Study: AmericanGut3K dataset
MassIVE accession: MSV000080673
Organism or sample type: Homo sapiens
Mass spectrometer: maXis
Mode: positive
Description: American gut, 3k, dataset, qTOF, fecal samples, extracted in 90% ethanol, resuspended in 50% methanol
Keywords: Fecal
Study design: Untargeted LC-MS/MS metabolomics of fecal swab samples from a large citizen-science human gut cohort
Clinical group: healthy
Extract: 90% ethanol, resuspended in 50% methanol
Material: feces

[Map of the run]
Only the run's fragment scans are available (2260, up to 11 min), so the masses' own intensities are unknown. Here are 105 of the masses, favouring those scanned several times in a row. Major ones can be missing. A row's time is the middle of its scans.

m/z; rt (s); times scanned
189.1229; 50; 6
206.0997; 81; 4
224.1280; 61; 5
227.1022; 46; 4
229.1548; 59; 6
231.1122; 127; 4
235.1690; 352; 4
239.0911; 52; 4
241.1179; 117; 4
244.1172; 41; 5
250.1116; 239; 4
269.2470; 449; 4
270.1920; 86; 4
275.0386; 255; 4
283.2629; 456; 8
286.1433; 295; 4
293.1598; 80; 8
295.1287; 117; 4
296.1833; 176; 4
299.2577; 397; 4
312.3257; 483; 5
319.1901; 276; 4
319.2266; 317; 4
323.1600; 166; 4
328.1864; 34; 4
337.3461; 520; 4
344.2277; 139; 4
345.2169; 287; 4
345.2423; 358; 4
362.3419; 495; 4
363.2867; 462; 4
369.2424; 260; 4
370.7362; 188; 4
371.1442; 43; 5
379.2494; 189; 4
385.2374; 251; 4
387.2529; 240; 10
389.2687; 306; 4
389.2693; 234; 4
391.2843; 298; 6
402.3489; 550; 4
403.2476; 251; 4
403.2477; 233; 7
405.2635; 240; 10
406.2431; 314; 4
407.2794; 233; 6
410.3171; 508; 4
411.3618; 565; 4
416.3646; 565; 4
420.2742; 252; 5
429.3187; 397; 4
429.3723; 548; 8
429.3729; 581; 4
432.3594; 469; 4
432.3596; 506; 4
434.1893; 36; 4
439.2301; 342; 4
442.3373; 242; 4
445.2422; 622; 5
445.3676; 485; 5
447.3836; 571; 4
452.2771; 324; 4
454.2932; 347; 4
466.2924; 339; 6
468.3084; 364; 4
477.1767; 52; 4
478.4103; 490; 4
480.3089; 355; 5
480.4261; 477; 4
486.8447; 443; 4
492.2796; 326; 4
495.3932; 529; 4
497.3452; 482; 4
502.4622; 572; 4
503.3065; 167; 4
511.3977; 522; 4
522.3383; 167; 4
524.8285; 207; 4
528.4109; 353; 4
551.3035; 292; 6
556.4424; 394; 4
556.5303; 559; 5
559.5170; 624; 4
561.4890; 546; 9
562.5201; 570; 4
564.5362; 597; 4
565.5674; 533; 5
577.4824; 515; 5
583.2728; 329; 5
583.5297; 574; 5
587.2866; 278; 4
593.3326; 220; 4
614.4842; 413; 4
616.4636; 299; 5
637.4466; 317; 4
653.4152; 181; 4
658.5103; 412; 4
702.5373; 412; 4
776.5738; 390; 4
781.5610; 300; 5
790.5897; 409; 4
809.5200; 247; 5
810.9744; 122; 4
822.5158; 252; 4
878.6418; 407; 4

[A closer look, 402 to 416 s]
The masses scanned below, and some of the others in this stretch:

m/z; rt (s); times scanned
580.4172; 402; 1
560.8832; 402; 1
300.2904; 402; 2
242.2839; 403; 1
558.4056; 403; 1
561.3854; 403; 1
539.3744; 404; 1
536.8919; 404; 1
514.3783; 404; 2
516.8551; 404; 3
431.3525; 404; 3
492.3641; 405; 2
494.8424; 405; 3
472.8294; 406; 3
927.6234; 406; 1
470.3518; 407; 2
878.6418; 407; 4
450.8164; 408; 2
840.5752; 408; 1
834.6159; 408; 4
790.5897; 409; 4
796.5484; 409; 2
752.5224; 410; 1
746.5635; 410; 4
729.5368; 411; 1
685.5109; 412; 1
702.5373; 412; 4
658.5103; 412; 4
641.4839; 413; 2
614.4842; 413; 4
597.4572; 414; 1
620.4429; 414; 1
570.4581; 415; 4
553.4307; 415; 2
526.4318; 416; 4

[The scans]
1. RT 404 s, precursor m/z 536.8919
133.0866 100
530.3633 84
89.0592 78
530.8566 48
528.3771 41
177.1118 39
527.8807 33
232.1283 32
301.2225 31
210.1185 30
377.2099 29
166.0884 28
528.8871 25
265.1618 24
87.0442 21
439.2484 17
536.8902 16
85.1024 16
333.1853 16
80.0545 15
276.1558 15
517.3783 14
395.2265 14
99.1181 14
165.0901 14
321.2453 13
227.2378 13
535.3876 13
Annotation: Fragments with one fitting formula: 89.0592 C4H9O2+, 87.0442 C4H7O2+. Commonly read as 89.0592 (polyethylene glycol unit), though other structures fit. No confident formula. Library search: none.

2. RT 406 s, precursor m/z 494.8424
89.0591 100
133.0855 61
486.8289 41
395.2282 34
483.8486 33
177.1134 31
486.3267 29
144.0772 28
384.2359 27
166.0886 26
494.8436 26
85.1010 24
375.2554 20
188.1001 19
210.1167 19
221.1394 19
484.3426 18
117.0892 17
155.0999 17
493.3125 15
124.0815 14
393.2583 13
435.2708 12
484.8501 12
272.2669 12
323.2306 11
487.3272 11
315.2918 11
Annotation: Fragments with one fitting formula: 133.0855 C6H13O3+, 89.0591 C4H9O2+, 85.1010 C6H13+. Commonly read as 133.0855 (polyethylene glycol unit), 89.0591 (polyethylene glycol unit), though other structures fit. No confident formula. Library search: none.

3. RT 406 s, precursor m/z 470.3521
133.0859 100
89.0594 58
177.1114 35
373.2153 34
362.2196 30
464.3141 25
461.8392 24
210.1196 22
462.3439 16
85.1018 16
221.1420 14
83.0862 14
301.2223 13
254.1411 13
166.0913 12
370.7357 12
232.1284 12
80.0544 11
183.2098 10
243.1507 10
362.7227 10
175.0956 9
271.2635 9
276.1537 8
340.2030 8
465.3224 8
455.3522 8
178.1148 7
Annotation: Fragments with one fitting formula: 133.0859 C6H13O3+, 89.0594 C4H9O2+. Commonly read as 133.0859 (polyethylene glycol unit), 89.0594 (polyethylene glycol unit), though other structures fit. No confident formula. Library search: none.

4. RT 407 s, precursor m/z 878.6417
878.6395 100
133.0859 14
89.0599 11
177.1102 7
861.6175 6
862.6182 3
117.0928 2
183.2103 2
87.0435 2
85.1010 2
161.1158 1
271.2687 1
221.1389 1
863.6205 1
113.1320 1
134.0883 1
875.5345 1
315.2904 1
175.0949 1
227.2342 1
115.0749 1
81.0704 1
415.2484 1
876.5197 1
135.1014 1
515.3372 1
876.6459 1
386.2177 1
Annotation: Best ion formula, uncertain: C43H92NO16+. A better scan would help confirm this. Estimated probability 0.73.
Possible structures for C43H88O16 [M+NH4]+ (probability):
- CCCCCCCCCCCCCOCCOCCOCCOCCOCCOCCOCCOCCOCCOCCOCCOCCOCCOCCOCCO 30%
- none of these 70%
Annotated peaks:
- 878.6395 = C43H92NO16+ (precursor)
- 415.2484 = C25H35O5+
- 386.2177 = C19H32NO7+
- 221.1389 = C10H21O5+
- 183.2103 = C13H27+
- 135.1014 = C6H15O3+
- 133.0859 = C6H13O3+
- 115.0749 = C6H11O2+
- 113.1320 = C8H17+
- 89.0599 = C4H9O2+
- 87.0435 = C4H7O2+
- 85.1010 = C6H13+
- 81.0704 = C6H9+

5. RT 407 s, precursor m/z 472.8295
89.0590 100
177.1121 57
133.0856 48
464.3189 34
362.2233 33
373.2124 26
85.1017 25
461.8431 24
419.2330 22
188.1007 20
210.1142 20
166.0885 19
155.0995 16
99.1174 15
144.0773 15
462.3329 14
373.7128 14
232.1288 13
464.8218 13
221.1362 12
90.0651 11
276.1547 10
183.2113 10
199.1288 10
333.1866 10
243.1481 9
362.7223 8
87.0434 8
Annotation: Fragments with one fitting formula: 133.0856 C6H13O3+, 99.1174 C7H15+, 89.0590 C4H9O2+, 87.0434 C4H7O2+, 85.1017 C6H13+. Commonly read as 133.0856 (polyethylene glycol unit), 89.0590 (polyethylene glycol unit), though other structures fit. No confident formula. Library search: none.

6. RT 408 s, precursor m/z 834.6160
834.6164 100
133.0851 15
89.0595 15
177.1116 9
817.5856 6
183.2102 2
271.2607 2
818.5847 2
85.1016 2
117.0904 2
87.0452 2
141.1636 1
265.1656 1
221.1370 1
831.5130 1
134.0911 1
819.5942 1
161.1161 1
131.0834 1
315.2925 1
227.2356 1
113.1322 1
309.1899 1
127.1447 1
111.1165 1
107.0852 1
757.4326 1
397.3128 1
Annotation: Best ion formula, uncertain: C41H88NO15+. Estimated probability 0.68.
Possible structures for C41H84O15 [M+NH4]+ (probability):
- CCCCCCCCCCCCCOCCOCCOCCOCCOCCOCCOCCOCCOCCOCCOCCOCCOCCOCCO 32%
- CC(C)CCCCCCCCCCOCCOCCOCCOCCOCCOCCOCCOCCOCCOCCOCCOCCOCCOCCO 5%
- none of these 63%
Annotated peaks:
- 834.6164 = C41H88NO15+ (precursor)
- 818.5847 = C40H84NO15+
- 817.5856 = C41H85O15+
- 309.1899 = C14H29O7+
- 227.2356 = C15H31O+
- 221.1370 = C10H21O5+
- 183.2102 = C13H27+
- 177.1116 = C8H17O4+
- 161.1161 = C8H17O3+
- 141.1636 = C10H21+
- 133.0851 = C6H13O3+
- 117.0904 = C6H13O2+
- 113.1322 = C8H17+
- 111.1165 = C8H15+
- 89.0595 = C4H9O2+
- 85.1016 = C6H13+

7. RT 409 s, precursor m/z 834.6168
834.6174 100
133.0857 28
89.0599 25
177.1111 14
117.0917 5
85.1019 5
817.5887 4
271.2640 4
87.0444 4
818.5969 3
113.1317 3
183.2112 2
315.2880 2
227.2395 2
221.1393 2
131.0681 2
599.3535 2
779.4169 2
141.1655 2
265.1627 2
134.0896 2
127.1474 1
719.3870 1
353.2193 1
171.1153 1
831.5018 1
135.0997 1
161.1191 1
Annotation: [M+NH4]+ of C41H84O15; a weak lead is CCCCCCCCCCCCCOCCOCCOCCOCCOCCOCCOCCOCCOCCOCCOCCOCCOCCOCCO or something close to it. Estimated probability 0.51. Likely class: Organooxygen compounds.
Possible structures for C41H84O15 [M+NH4]+ (probability):
- CCCCCCCCCCCCCOCCOCCOCCOCCOCCOCCOCCOCCOCCOCCOCCOCCOCCOCCO 37%
- CC(C)CCCCCCCCCCOCCOCCOCCOCCOCCOCCOCCOCCOCCOCCOCCOCCOCCOCCO 5%
- none of these 58%
Annotated peaks:
- 834.6174 = C41H88NO15+ (precursor)
- 817.5887 = C41H85O15+
- 315.2880 = C19H39O3+
- 183.2112 = C13H27+
- 177.1111 = C8H17O4+
- 133.0857 = C6H13O3+
- 127.1474 = C9H19+
- 117.0917 = C6H13O2+
- 113.1317 = C8H17+
- 89.0599 = C4H9O2+
- 87.0444 = C4H7O2+
- 85.1019 = C6H13+

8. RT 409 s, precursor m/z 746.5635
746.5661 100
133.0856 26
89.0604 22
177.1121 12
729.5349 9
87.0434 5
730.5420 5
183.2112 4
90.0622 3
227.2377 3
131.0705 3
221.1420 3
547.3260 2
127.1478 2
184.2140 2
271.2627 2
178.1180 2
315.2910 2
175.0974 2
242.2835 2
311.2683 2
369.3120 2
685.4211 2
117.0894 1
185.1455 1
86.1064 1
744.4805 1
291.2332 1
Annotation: Neutral losses: NH3 to 729.5349. Fragments with one fitting formula: 133.0856 C6H13O3+, 131.0705 C6H11O3+, 127.1478 C9H19+, 87.0434 C4H7O2+. Commonly read as 133.0856 (polyethylene glycol unit), though other structures fit. No confident formula. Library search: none.

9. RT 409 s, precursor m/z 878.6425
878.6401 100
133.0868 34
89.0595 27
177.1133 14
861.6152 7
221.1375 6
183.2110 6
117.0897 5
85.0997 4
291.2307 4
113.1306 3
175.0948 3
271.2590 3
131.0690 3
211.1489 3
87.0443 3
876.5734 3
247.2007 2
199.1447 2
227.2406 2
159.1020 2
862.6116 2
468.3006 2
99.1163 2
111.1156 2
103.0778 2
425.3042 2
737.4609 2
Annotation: Best ion formula, uncertain: C43H92NO16+. A better scan would help confirm this.

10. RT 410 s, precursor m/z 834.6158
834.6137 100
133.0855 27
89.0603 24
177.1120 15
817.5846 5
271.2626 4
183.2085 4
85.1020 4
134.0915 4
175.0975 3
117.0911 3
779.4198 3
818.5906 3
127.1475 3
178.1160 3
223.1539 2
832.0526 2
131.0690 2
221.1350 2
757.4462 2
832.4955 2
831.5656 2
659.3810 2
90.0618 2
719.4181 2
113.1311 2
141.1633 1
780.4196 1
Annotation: Best ion formula, uncertain: C41H88NO15+. Estimated probability 0.68.
Possible structures for C41H84O15 [M+NH4]+ (probability):
- CCCCCCCCCCCCCOCCOCCOCCOCCOCCOCCOCCOCCOCCOCCOCCOCCOCCOCCO 32%
- CC(C)CCCCCCCCCCOCCOCCOCCOCCOCCOCCOCCOCCOCCOCCOCCOCCOCCOCCO 5%
- none of these 63%
Annotated peaks:
- 834.6137 = C41H88NO15+ (precursor)
- 817.5846 = C41H85O15+
- 271.2626 = C17H35O2+
- 223.1539 = C10H23O5+
- 177.1120 = C8H17O4+
- 141.1633 = C10H21+
- 133.0855 = C6H13O3+
- 131.0690 = C6H11O3+
- 127.1475 = C9H19+
- 117.0911 = C6H13O2+
- 89.0603 = C4H9O2+

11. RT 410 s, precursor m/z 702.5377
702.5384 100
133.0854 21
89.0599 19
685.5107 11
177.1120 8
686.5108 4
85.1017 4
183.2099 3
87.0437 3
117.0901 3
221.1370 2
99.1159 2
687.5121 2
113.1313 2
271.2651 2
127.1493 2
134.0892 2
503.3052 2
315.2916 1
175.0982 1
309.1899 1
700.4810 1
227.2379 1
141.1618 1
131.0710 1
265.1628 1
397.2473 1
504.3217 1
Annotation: [M+NH4]+ of C35H72O12; a weak lead is CCCCCCCCCCCCCOCCOCCOCCOCCOCCOCCOCCOCCOCCOCCOCCO or something close to it. Estimated probability 0.52.
Possible structures for C35H72O12 [M+NH4]+ (probability):
- CCCCCCCCCCCCCOCCOCCOCCOCCOCCOCCOCCOCCOCCOCCOCCO 41%
- CC(C)CCCCCCCCCCOCCOCCOCCOCCOCCOCCOCCOCCOCCOCCOCCO 7%
- none of these 52%
Annotated peaks:
- 702.5384 = C35H76NO12+ (precursor)
- 685.5107 = C35H73O12+
- 503.3052 = C22H47O12+
- 309.1899 = C14H29O7+
- 221.1370 = C10H21O5+
- 183.2099 = C13H27+
- 177.1120 = C8H17O4+
- 133.0854 = C6H13O3+
- 117.0901 = C6H13O2+
- 113.1313 = C8H17+
- 99.1159 = C7H15+
- 89.0599 = C4H9O2+
- 87.0437 = C4H7O2+
- 85.1017 = C6H13+

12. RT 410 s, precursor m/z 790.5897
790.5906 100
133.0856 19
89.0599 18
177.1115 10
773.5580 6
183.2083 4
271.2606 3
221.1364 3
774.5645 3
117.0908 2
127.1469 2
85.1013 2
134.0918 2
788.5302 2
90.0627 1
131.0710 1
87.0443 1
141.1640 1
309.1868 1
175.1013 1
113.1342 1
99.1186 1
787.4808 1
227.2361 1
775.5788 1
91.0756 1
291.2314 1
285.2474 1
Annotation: Likely formula C39H80O14 ([M+NH4]+, ion C39H84NO14+). Estimated probability 0.90.
Possible structures for C39H80O14 [M+NH4]+ (probability):
- CCCCCCCCCCCCCOCCOCCOCCOCCOCCOCCOCCOCCOCCOCCOCCOCCOCCO 37%
- CC(C)CCCCCCCCCCOCCOCCOCCOCCOCCOCCOCCOCCOCCOCCOCCOCCOCCO 6%
- none of these 57%
Annotated peaks:
- 790.5906 = C39H84NO14+ (precursor)
- 773.5580 = C39H81O14+
- 291.2314 = C19H31O2+
- 227.2361 = C15H31O+
- 177.1115 = C8H17O4+
- 141.1640 = C10H21+
- 133.0856 = C6H13O3+
- 127.1469 = C9H19+
- 117.0908 = C6H13O2+
- 91.0756 = C4H11O2+
- 89.0599 = C4H9O2+
- 87.0443 = C4H7O2+
- 85.1013 = C6H13+

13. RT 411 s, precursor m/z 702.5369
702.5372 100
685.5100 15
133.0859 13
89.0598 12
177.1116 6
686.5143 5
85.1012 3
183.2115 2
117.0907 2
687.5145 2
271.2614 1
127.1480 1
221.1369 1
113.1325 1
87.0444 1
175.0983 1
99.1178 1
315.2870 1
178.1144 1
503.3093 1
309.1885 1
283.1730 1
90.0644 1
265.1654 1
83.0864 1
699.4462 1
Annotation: [M+NH4]+ of C35H72O12; a weak lead is CCCCCCCCCCCCCOCCOCCOCCOCCOCCOCCOCCOCCOCCOCCOCCO or something close to it. Estimated probability 0.52.
Possible structures for C35H72O12 [M+NH4]+ (probability):
- CCCCCCCCCCCCCOCCOCCOCCOCCOCCOCCOCCOCCOCCOCCOCCO 41%
- CC(C)CCCCCCCCCCOCCOCCOCCOCCOCCOCCOCCOCCOCCOCCOCCO 7%
- none of these 52%
Annotated peaks:
- 702.5372 = C35H76NO12+ (precursor)
- 685.5100 = C35H73O12+
- 271.2614 = C17H35O2+
- 221.1369 = C10H21O5+
- 177.1116 = C8H17O4+
- 133.0859 = C6H13O3+
- 127.1480 = C9H19+
- 117.0907 = C6H13O2+
- 113.1325 = C8H17+
- 89.0598 = C4H9O2+
- 87.0444 = C4H7O2+
- 85.1012 = C6H13+

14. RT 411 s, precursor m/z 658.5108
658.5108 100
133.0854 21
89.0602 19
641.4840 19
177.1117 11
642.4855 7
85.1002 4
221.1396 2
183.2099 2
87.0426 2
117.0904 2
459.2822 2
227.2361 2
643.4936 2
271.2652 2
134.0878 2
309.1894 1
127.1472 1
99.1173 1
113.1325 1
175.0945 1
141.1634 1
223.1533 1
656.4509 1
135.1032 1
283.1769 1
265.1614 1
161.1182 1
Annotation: [M+NH4]+ of C33H68O11; a weak lead is C13-Alcohol-10-ethoxylate, CCCCCCCCCCCCCOCCOCCOCCOCCOCCOCCOCCOCCOCCOCCO or something close to it. Estimated probability 0.52.
Possible structures for C33H68O11 [M+NH4]+ (probability):
- C13-Alcohol-10-ethoxylate, CCCCCCCCCCCCCOCCOCCOCCOCCOCCOCCOCCOCCOCCOCCO 40%
- CC(C)CCCCCCCCCCOCCOCCOCCOCCOCCOCCOCCOCCOCCOCCO 7%
- none of these 53%
Annotated peaks:
- 658.5108 = C33H72NO11+ (precursor)
- 641.4840 = C33H69O11+
- 309.1894 = C14H29O7+
- 227.2361 = C15H31O+
- 223.1533 = C10H23O5+
- 221.1396 = C13H19NO2+•
- 183.2099 = C13H27+
- 177.1117 = C8H17O4+
- 141.1634 = C10H21+
- 133.0854 = C6H13O3+
- 127.1472 = C9H19+
- 117.0904 = C6H13O2+
- 113.1325 = C8H17+
- 99.1173 = C7H15+
- 89.0602 = C4H9O2+
- 85.1002 = C6H13+

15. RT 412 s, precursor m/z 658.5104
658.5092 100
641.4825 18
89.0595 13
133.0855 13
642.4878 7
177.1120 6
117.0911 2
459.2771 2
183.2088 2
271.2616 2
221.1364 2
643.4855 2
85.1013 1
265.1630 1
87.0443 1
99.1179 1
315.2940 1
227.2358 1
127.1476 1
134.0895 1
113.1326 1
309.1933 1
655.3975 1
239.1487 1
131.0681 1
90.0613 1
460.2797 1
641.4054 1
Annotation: [M+NH4]+ of C33H68O11; a weak lead is C13-Alcohol-10-ethoxylate, CCCCCCCCCCCCCOCCOCCOCCOCCOCCOCCOCCOCCOCCOCCO or something close to it. Estimated probability 0.52. Likely class: Organooxygen compounds.
Possible structures for C33H68O11 [M+NH4]+ (probability):
- C13-Alcohol-10-ethoxylate, CCCCCCCCCCCCCOCCOCCOCCOCCOCCOCCOCCOCCOCCOCCO 40%
- CC(C)CCCCCCCCCCOCCOCCOCCOCCOCCOCCOCCOCCOCCOCCO 7%
- none of these 53%
Annotated peaks:
- 658.5092 = C33H72NO11+ (precursor)
- 641.4825 = C33H69O11+
- 459.2771 = C20H43O11+
- 271.2616 = C17H35O2+
- 265.1630 = C12H25O6+
- 227.2358 = C15H31O+
- 177.1120 = C8H17O4+
- 133.0855 = C6H13O3+
- 127.1476 = C9H19+
- 117.0911 = C6H13O2+
- 113.1326 = C8H17+
- 89.0595 = C4H9O2+
- 87.0443 = C4H7O2+
- 85.1013 = C6H13+

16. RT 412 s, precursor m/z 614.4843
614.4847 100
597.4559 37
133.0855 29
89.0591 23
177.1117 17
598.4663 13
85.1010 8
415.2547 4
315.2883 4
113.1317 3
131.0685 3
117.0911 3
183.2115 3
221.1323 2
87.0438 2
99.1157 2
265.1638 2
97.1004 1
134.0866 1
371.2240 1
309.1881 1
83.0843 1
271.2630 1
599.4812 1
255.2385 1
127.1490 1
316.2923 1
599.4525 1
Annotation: [M+NH4]+ of C31H64O10; a weak lead is CCCCCCCCCCCCCOCCOCCOCCOCCOCCOCCOCCOCCOCCO or something close to it. Estimated probability 0.51.
Possible structures for C31H64O10 [M+NH4]+ (probability):
- CCCCCCCCCCCCCOCCOCCOCCOCCOCCOCCOCCOCCOCCO 37%
- CC(C)CCCCCCCCCCOCCOCCOCCOCCOCCOCCOCCOCCOCCO 6%
- CCCCCCCCCCC(C)COCCOCCOCCOCCOCCOCCOCCOCCOCCO 4%
- none of these 53%
Annotated peaks:
- 614.4847 = C31H68NO10+ (precursor)
- 597.4559 = C31H65O10+
- 415.2547 = C18H39O10+
- 315.2883 = C19H39O3+
- 265.1638 = C12H25O6+
- 221.1323 = C17H17+
- 177.1117 = C8H17O4+
- 133.0855 = C6H13O3+
- 117.0911 = C6H13O2+
- 113.1317 = C8H17+
- 99.1157 = C7H15+
- 89.0591 = C4H9O2+
- 87.0438 = C4H7O2+
- 85.1010 = C6H13+

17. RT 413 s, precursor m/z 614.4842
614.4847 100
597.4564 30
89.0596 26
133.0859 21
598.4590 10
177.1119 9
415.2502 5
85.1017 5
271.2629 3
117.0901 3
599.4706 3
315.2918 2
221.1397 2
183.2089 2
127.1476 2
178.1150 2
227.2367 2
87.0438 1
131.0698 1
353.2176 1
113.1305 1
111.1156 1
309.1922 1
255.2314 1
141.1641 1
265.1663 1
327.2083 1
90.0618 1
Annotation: [M+NH4]+ of C31H64O10; a weak lead is CCCCCCCCCCCCCOCCOCCOCCOCCOCCOCCOCCOCCOCCO or something close to it. Estimated probability 0.51. Likely class: Organooxygen compounds.
Possible structures for C31H64O10 [M+NH4]+ (probability):
- CCCCCCCCCCCCCOCCOCCOCCOCCOCCOCCOCCOCCOCCO 37%
- CC(C)CCCCCCCCCCOCCOCCOCCOCCOCCOCCOCCOCCOCCO 6%
- CCCCCCCCCCC(C)COCCOCCOCCOCCOCCOCCOCCOCCOCCO 4%
- none of these 53%
Annotated peaks:
- 614.4847 = C31H68NO10+ (precursor)
- 597.4564 = C31H65O10+
- 271.2629 = C17H35O2+
- 227.2367 = C15H31O+
- 177.1119 = C8H17O4+
- 133.0859 = C6H13O3+
- 131.0698 = C6H11O3+
- 127.1476 = C9H19+
- 117.0901 = C6H13O2+
- 111.1156 = C8H15+
- 89.0596 = C4H9O2+
- 87.0438 = C4H7O2+
- 85.1017 = C6H13+

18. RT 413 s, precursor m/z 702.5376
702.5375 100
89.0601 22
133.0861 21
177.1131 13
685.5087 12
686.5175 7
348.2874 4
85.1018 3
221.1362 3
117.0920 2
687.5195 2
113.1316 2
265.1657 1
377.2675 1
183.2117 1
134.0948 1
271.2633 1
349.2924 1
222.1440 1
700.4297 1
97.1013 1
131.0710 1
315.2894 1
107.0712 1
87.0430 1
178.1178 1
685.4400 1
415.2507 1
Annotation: [M+NH4]+ of C35H72O12; a weak lead is CCCCCCCCCCCCCOCCOCCOCCOCCOCCOCCOCCOCCOCCOCCOCCO or something close to it. Estimated probability 0.51.
Possible structures for C35H72O12 [M+NH4]+ (probability):
- CCCCCCCCCCCCCOCCOCCOCCOCCOCCOCCOCCOCCOCCOCCOCCO 41%
- CC(C)CCCCCCCCCCOCCOCCOCCOCCOCCOCCOCCOCCOCCOCCOCCO 7%
- none of these 52%
Annotated peaks:
- 702.5375 = C35H76NO12+ (precursor)
- 685.5087 = C35H73O12+
- 377.2675 = C23H37O4+
- 348.2874 = C22H38NO2+
- 315.2894 = C19H39O3+
- 271.2633 = C17H35O2+
- 133.0861 = C6H13O3+
- 131.0710 = C6H11O3+
- 113.1316 = C8H17+
- 97.1013 = C7H13+
- 89.0601 = C4H9O2+
- 87.0430 = C4H7O2+
- 85.1018 = C6H13+

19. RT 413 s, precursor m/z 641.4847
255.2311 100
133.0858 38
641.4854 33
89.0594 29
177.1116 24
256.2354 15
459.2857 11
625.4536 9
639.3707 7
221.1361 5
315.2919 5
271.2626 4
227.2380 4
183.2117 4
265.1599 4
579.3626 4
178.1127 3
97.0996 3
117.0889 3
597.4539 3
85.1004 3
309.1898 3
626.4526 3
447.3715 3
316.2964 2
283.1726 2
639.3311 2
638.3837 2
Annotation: Comes out with scan 14, and together they fit one molecule, C33H68O11, as [M+NH4]+ there and [M+H]+ here. So this ion is probably C33H69O11+.
Possible structures for C33H68O11 [M+H]+ (probability):
- C13-Alcohol-10-ethoxylate, CCCCCCCCCCCCCOCCOCCOCCOCCOCCOCCOCCOCCOCCOCCO 46%
- none of these 54%
Annotated peaks:
- 641.4854 = C33H69O11+ (precursor)
- 625.4536 = C32H65O11+
- 271.2626 = C17H35O2+
- 255.2311 = C16H31O2+
- 177.1116 = C8H17O4+
- 133.0858 = C6H13O3+
- 89.0594 = C4H9O2+

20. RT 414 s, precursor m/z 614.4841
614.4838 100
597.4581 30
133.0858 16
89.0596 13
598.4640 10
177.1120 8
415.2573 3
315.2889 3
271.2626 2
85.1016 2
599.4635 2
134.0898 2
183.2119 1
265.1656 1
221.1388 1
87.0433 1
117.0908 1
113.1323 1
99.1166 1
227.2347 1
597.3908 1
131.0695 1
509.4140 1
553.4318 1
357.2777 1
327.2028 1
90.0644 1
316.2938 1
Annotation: [M+NH4]+ of C31H64O10; a weak lead is CCCCCCCCCCCCCOCCOCCOCCOCCOCCOCCOCCOCCOCCO or something close to it. Estimated probability 0.51. Likely class: Organooxygen compounds.
Possible structures for C31H64O10 [M+NH4]+ (probability):
- CCCCCCCCCCCCCOCCOCCOCCOCCOCCOCCOCCOCCOCCO 37%
- CC(C)CCCCCCCCCCOCCOCCOCCOCCOCCOCCOCCOCCOCCO 6%
- CCCCCCCCCCC(C)COCCOCCOCCOCCOCCOCCOCCOCCOCCO 4%
- none of these 53%
Annotated peaks:
- 614.4838 = C31H68NO10+ (precursor)
- 597.4581 = C31H65O10+
- 315.2889 = C19H39O3+
- 271.2626 = C17H35O2+
- 221.1388 = C10H21O5+
- 177.1120 = C8H17O4+
- 133.0858 = C6H13O3+
- 89.0596 = C4H9O2+
- 87.0433 = C4H7O2+
- 85.1016 = C6H13+

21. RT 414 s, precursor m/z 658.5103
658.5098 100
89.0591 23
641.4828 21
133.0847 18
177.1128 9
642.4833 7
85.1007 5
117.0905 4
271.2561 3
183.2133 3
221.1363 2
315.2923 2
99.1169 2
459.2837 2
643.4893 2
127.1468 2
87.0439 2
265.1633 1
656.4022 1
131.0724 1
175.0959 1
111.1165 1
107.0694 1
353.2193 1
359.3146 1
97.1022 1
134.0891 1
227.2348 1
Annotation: [M+NH4]+ of C33H68O11; a weak lead is C13-Alcohol-10-ethoxylate, CCCCCCCCCCCCCOCCOCCOCCOCCOCCOCCOCCOCCOCCOCCO or something close to it. Estimated probability 0.52. Likely class: Organooxygen compounds.
Possible structures for C33H68O11 [M+NH4]+ (probability):
- C13-Alcohol-10-ethoxylate, CCCCCCCCCCCCCOCCOCCOCCOCCOCCOCCOCCOCCOCCOCCO 40%
- CC(C)CCCCCCCCCCOCCOCCOCCOCCOCCOCCOCCOCCOCCOCCO 7%
- none of these 53%
Annotated peaks:
- 658.5098 = C33H72NO11+ (precursor)
- 641.4828 = C33H69O11+
- 359.3146 = C21H43O4+
- 265.1633 = C12H25O6+
- 177.1128 = C8H17O4+
- 175.0959 = C8H15O4+
- 133.0847 = C6H13O3+
- 117.0905 = C6H13O2+
- 111.1165 = C8H15+
- 107.0694 = C4H11O3+
- 99.1169 = C7H15+
- 89.0591 = C4H9O2+
- 87.0439 = C4H7O2+
- 85.1007 = C6H13+

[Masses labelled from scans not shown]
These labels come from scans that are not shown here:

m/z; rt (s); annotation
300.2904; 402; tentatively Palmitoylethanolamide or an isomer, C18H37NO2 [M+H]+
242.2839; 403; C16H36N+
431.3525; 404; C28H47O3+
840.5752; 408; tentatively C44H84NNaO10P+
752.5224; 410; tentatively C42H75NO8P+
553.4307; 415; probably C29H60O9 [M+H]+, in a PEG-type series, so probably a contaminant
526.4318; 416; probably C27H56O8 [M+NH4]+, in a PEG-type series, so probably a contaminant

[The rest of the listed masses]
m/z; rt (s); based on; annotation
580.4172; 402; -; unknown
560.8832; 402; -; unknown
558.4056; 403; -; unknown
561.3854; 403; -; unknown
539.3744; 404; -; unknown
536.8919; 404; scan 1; unknown
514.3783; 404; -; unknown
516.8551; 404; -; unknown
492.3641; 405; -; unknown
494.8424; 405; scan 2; unknown
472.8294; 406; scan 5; unknown
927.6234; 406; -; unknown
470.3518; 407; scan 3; unknown
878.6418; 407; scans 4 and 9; tentatively C43H92NO16+, in a PEG-type series, so probably a contaminant
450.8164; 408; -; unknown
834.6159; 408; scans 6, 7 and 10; tentatively CCCCCCCCCCCCCOCCOCCOCCOCCOCCOCCOCCOCCOCCOCCOCCOCCOCCOCCO or an isomer, C41H84O15 [M+NH4]+, usually a lab contaminant
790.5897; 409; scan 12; probably C39H80O14 [M+NH4]+, in a PEG-type series, so probably a contaminant
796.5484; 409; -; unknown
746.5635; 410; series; likely a PEG-type polymer or detergent, one of a series 44.026 Da apart in neutral mass
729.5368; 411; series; likely a PEG-type polymer or detergent, one of a series 44.026 Da apart in neutral mass
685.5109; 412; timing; probably [M+H]+ of the molecule that gives 702.5373 (C35H72O12), usually a lab contaminant
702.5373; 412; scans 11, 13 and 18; tentatively CCCCCCCCCCCCCOCCOCCOCCOCCOCCOCCOCCOCCOCCOCCOCCO or an isomer, C35H72O12 [M+NH4]+, usually a lab contaminant
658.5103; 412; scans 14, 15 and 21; tentatively C13-Alcohol-10-ethoxylate or an isomer, C33H68O11 [M+NH4]+, usually a lab contaminant
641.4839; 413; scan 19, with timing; probably [M+H]+ of the molecule that gives 658.5103 (tentatively C13-Alcohol-10-ethoxylate or an isomer), usually a lab contaminant
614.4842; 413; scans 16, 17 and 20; tentatively CCCCCCCCCCCCCOCCOCCOCCOCCOCCOCCOCCOCCOCCO or an isomer, C31H64O10 [M+NH4]+, usually a lab contaminant
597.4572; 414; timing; probably [M+H]+ of the molecule that gives 614.4842 (tentatively CCCCCCCCCCCCCOCCOCCOCCOCCOCCOCCOCCOCCOCCO or an isomer), usually a lab contaminant
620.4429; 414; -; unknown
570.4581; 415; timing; probably [M+NH4]+ of the molecule that gives 553.4307 (C29H60O9), in a PEG-type series, so probably a contaminant

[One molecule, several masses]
- At 412 s, 2 masses probably come from one molecule, tentatively CCCCCCCCCCCCCOCCOCCOCCOCCOCCOCCOCCOCCOCCOCCOCCO or an isomer (C35H72O12), usually a lab contaminant: 702.5373 [M+NH4]+ and 685.5109 [M+H]+.
- At 412 s, 2 masses probably come from one molecule, tentatively C13-Alcohol-10-ethoxylate or an isomer (C33H68O11), usually a lab contaminant: 658.5103 [M+NH4]+ and 641.4839 [M+H]+.
- At 413 s, 2 masses probably come from one molecule, tentatively CCCCCCCCCCCCCOCCOCCOCCOCCOCCOCCOCCOCCOCCO or an isomer (C31H64O10), usually a lab contaminant: 614.4842 [M+NH4]+ and 597.4572 [M+H]+.
- At 415 s, 2 masses probably come from one molecule, C29H60O9, in a PEG-type series, so probably a contaminant: 553.4307 [M+H]+ and 570.4581 [M+NH4]+.